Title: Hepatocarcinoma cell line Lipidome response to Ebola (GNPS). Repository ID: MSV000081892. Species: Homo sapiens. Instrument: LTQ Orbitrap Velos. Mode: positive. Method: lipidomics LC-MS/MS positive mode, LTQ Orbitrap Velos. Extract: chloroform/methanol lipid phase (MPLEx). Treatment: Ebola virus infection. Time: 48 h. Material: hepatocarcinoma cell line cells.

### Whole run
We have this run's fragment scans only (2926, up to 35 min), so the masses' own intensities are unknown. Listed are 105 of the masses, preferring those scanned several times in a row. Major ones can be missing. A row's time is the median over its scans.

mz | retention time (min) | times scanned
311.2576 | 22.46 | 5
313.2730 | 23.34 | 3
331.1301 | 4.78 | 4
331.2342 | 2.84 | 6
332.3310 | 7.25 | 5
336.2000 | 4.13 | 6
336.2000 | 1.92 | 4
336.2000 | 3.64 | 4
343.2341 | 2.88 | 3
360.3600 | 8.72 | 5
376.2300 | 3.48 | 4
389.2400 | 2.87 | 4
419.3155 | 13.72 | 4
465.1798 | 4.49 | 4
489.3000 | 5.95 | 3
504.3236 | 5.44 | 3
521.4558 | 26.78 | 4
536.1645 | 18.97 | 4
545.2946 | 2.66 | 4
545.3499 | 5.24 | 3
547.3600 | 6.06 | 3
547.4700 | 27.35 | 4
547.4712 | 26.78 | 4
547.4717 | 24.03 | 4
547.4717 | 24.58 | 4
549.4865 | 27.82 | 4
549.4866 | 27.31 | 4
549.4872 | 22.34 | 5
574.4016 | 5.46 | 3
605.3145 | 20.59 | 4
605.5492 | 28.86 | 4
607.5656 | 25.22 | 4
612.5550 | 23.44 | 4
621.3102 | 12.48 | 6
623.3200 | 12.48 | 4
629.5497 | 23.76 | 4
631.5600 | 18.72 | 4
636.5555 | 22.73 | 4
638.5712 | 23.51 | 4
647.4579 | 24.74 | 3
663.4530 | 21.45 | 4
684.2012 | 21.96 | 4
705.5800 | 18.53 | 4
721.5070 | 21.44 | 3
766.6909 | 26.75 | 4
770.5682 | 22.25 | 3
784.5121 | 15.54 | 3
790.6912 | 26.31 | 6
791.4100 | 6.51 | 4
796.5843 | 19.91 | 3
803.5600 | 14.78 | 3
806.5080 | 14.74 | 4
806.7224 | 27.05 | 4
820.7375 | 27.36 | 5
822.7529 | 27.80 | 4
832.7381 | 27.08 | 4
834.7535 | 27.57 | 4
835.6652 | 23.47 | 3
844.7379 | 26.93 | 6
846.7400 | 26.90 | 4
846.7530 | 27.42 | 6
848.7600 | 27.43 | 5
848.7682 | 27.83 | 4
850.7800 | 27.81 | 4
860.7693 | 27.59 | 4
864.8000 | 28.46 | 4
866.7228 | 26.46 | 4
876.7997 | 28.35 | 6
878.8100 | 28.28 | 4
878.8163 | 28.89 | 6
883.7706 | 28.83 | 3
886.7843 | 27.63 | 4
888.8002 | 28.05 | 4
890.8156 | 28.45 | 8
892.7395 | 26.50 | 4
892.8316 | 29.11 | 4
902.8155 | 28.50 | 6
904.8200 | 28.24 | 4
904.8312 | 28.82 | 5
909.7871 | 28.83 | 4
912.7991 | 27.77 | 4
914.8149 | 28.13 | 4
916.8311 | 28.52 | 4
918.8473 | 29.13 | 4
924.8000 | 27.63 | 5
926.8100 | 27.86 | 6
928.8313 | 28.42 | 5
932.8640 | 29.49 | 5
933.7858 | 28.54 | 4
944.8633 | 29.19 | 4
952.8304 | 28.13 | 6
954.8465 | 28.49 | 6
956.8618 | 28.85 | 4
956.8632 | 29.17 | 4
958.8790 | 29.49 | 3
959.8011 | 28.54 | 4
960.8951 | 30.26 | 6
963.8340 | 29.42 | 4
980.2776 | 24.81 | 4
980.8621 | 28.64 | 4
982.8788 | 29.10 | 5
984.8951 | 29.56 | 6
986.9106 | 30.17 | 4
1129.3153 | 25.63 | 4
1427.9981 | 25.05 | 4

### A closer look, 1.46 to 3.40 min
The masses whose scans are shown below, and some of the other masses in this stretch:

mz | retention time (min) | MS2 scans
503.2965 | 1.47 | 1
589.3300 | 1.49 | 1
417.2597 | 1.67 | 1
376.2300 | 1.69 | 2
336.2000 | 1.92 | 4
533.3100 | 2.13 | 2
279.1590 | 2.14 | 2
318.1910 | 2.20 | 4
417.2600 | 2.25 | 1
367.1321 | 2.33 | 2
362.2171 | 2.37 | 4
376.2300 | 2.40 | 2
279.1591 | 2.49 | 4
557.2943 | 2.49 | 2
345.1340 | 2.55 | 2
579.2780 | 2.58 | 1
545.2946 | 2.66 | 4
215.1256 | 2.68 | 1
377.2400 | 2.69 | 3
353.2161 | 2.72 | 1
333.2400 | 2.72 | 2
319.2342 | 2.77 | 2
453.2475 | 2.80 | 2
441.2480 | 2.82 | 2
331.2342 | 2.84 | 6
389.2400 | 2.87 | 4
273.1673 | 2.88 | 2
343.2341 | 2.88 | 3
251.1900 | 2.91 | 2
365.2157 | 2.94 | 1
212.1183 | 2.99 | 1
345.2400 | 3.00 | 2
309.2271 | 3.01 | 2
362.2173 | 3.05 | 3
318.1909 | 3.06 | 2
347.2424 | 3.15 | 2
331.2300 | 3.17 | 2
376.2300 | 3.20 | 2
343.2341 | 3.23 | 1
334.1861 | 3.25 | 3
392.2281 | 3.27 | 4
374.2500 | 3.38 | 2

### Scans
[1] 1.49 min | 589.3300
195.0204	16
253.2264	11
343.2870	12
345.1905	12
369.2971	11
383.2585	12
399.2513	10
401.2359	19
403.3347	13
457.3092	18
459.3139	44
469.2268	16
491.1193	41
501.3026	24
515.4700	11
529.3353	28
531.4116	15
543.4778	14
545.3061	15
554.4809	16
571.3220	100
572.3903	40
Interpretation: Mass differences fit H2O to 571.3220.

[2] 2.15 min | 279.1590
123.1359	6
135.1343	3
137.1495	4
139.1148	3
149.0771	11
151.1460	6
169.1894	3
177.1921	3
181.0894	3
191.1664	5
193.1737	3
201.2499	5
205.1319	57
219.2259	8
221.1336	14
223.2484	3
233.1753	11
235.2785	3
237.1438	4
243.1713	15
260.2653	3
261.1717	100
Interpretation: Composition C16H23O4+; not identified further. This scan alone may not settle the call. Much of the strong signal is not assigned to this ion.

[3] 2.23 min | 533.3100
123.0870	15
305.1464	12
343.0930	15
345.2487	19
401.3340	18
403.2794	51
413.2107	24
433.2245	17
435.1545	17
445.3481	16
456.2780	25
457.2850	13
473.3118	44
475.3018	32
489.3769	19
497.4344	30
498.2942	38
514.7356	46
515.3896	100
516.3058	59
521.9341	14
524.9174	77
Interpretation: Tentative composition C28H46NaO8+. This scan alone may not settle the call. Much of the strong signal is not assigned to this ion.

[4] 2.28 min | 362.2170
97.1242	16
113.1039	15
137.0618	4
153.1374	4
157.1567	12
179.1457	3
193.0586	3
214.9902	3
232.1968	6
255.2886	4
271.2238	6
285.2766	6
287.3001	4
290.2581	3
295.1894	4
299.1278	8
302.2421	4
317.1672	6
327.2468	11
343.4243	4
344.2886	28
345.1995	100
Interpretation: Composition C17H32NO7+; not identified further. This scan alone may not settle the call. Much of the strong signal is not assigned to this ion.

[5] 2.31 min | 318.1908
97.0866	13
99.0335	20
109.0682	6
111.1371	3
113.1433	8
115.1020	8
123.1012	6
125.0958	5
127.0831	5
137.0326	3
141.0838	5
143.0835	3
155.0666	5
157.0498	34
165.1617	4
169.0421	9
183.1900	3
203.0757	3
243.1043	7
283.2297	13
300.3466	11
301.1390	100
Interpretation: Composition C15H28NO6+; not identified further. This scan alone may not settle the call. Much of the strong signal is not assigned to this ion.

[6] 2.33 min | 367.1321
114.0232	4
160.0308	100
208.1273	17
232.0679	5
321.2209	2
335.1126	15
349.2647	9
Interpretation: Tentatively COC(=O)C(NC(=O)Cc1ccccc1)C1NC(C(=O)O)C(C)(C)S1 (C17H22N2O5S, [M+H]+). This scan alone may not settle the call. Confidence 0.67.
Candidates for C17H22N2O5S [M+H]+, with the chance of each: COC(=O)C(NC(=O)Cc1ccccc1)C1NC(C(=O)O)C(C)(C)S1 0.67 | something else 0.33
Annotated peaks: 208.1273 C13H20S+•

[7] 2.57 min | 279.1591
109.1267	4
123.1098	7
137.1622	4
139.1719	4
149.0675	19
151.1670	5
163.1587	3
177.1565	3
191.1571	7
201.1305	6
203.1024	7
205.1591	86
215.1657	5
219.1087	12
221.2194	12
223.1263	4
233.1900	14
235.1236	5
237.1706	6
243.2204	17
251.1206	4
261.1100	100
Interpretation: Composition C16H23O4+; not identified further. This scan alone may not settle the call. Much of the strong signal is not assigned to this ion.

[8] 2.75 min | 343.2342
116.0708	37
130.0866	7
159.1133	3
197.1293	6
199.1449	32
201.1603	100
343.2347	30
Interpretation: Small ions: 130.0866 C6H12NO2+, 116.0708 C5H10NO2+. Candidate ion formulas, none certain: C16H31N4O4+, score 0.14.

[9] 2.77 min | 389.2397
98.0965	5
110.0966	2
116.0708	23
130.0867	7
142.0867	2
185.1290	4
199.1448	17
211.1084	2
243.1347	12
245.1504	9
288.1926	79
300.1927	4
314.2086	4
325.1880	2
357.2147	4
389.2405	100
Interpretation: Small ions: 130.0867 C6H12NO2+, 116.0708 C5H10NO2+, 98.0965 C6H12N+.

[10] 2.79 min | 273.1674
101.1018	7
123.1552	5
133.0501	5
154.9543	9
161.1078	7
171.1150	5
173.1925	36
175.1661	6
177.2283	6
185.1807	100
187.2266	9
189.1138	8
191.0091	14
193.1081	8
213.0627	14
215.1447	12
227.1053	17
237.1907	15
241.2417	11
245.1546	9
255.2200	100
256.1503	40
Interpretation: Mass differences fit HCl to 237.1907. Small ions: 161.1078 C10H13N2+.

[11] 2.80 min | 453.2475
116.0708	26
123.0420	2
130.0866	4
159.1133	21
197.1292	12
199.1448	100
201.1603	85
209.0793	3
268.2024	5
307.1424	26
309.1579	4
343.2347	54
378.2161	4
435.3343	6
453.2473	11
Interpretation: Small ions: 159.1133 C7H15N2O2+, 116.0708 C5H10NO2+.

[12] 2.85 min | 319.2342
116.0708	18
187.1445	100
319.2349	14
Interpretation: C14H31N4O4+; most likely C14H30N4O4 as [M+H]+. No structure assigned. Confidence 0.86.
Candidates for C14H30N4O4 [M+H]+, with the chance of each: COC(=O)NCCCNCCCCNCCCNC(=O)OC (in silico) 0.20 | something else 0.80
Annotated peaks: 116.0708 C5H10NO2+ | 187.1445 C9H19N2O2+ (loss of C5H12N2O2) | 319.2349 precursor

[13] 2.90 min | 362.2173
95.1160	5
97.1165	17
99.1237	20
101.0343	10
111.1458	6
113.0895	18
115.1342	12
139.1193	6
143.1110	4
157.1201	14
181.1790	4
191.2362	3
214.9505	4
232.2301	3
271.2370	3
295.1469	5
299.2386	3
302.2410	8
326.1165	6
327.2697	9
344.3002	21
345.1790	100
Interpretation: Composition C17H32NO7+; not identified further. This scan alone may not settle the call.

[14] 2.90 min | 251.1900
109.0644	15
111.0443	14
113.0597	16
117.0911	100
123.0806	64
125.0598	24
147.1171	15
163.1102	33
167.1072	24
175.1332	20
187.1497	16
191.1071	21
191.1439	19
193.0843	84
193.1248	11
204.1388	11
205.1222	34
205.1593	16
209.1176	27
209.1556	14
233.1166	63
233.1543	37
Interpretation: Unknown.

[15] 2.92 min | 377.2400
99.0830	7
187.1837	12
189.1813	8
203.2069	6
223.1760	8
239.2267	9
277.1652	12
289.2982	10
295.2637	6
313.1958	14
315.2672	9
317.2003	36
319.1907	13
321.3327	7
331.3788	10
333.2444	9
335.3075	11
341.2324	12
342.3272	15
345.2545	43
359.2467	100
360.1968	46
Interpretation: Tentative composition C16H33N4O6+. This scan alone may not settle the call. Much of the strong signal is not assigned to this ion.

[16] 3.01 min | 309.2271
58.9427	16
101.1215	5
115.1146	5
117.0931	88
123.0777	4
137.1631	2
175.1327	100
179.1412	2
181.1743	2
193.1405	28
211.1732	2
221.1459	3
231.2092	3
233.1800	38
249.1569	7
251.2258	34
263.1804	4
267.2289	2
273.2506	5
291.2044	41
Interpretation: Composition C15H33O6+; not identified further. This scan alone may not settle the call. Much of the strong signal is not assigned to this ion.

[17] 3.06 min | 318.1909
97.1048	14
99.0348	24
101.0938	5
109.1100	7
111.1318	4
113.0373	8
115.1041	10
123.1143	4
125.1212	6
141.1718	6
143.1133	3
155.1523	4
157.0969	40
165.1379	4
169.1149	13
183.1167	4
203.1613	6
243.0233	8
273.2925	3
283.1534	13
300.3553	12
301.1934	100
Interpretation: Composition C15H28NO6+; not identified further. This scan alone may not settle the call. Much of the strong signal is not assigned to this ion.

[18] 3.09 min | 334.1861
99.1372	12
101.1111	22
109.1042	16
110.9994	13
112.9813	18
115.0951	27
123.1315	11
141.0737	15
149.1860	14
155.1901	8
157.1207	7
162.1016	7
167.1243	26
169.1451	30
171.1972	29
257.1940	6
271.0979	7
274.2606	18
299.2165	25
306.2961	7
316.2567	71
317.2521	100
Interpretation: Tentative composition C15H28NO7+. This scan alone may not settle the call. Much of the strong signal is not assigned to this ion.

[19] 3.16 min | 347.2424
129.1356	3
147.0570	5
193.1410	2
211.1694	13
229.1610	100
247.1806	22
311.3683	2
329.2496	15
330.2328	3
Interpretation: Composition C18H35O6+; not identified further. This scan alone may not settle the call. Much of the strong signal is not assigned to this ion.

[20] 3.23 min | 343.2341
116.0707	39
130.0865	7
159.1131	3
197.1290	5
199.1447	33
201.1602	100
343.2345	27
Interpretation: Small ions: 130.0865 C6H12NO2+, 116.0707 C5H10NO2+. Candidate ion formulas, none certain: C16H31N4O4+, score 0.16.

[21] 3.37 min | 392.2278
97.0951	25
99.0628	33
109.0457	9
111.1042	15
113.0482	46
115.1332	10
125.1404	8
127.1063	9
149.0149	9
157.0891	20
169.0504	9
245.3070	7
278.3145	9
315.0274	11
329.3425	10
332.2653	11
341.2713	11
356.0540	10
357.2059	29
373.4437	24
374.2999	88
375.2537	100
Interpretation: Tentative composition C18H34NO8+. This scan alone may not settle the call. Much of the strong signal is not assigned to this ion.

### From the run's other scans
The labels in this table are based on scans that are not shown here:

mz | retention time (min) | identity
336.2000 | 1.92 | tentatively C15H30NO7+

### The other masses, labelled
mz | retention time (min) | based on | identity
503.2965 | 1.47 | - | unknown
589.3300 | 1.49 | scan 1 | unknown
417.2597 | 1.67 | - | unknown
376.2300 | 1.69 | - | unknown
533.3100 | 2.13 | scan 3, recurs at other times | tentatively C28H46NaO8+ (the spectrum may be mixed) (perhaps background, or a peak's tail)
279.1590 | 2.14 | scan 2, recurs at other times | probably C16H23O4+ (the spectrum may be mixed) (perhaps background, or a peak's tail)
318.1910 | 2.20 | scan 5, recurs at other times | probably C15H28NO6+ (the spectrum may be mixed) (perhaps background, or a peak's tail)
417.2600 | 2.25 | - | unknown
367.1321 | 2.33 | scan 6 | tentatively COC(=O)C(NC(=O)Cc1ccccc1)C1NC(C(=O)O)C(C)(C)S1, C17H22N2O5S [M+H]+
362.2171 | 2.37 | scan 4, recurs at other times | probably C17H32NO7+ (the spectrum may be mixed) (perhaps background, or a peak's tail)
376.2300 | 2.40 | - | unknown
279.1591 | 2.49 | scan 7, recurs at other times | probably C16H23O4+ (the spectrum may be mixed) (perhaps background, or a peak's tail)
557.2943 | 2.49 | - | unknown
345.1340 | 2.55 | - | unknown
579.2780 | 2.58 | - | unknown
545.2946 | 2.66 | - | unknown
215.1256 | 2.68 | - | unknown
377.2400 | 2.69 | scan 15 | tentatively C16H33N4O6+ (the spectrum may be mixed)
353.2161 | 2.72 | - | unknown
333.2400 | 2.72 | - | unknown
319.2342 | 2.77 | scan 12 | probably C14H30N4O4 [M+H]+
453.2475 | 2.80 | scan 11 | unknown
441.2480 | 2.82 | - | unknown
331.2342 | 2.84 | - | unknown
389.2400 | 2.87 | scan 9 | unknown
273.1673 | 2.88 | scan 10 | unknown
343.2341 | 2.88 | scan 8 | unknown
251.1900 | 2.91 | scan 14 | unknown
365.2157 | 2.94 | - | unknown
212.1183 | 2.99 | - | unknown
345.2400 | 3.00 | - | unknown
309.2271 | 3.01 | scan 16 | probably C15H33O6+ (the spectrum may be mixed)
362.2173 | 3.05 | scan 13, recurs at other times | probably C17H32NO7+ (perhaps background, or a peak's tail)
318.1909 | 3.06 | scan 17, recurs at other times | probably C15H28NO6+ (the spectrum may be mixed) (perhaps background, or a peak's tail)
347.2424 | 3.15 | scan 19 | probably C18H35O6+ (the spectrum may be mixed)
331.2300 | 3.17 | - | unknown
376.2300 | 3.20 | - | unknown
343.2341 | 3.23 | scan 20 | unknown
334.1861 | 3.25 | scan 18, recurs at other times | tentatively C15H28NO7+ (the spectrum may be mixed) (perhaps background, or a peak's tail)
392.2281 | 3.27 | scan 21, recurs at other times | tentatively C18H34NO8+ (the spectrum may be mixed) (perhaps background, or a peak's tail)
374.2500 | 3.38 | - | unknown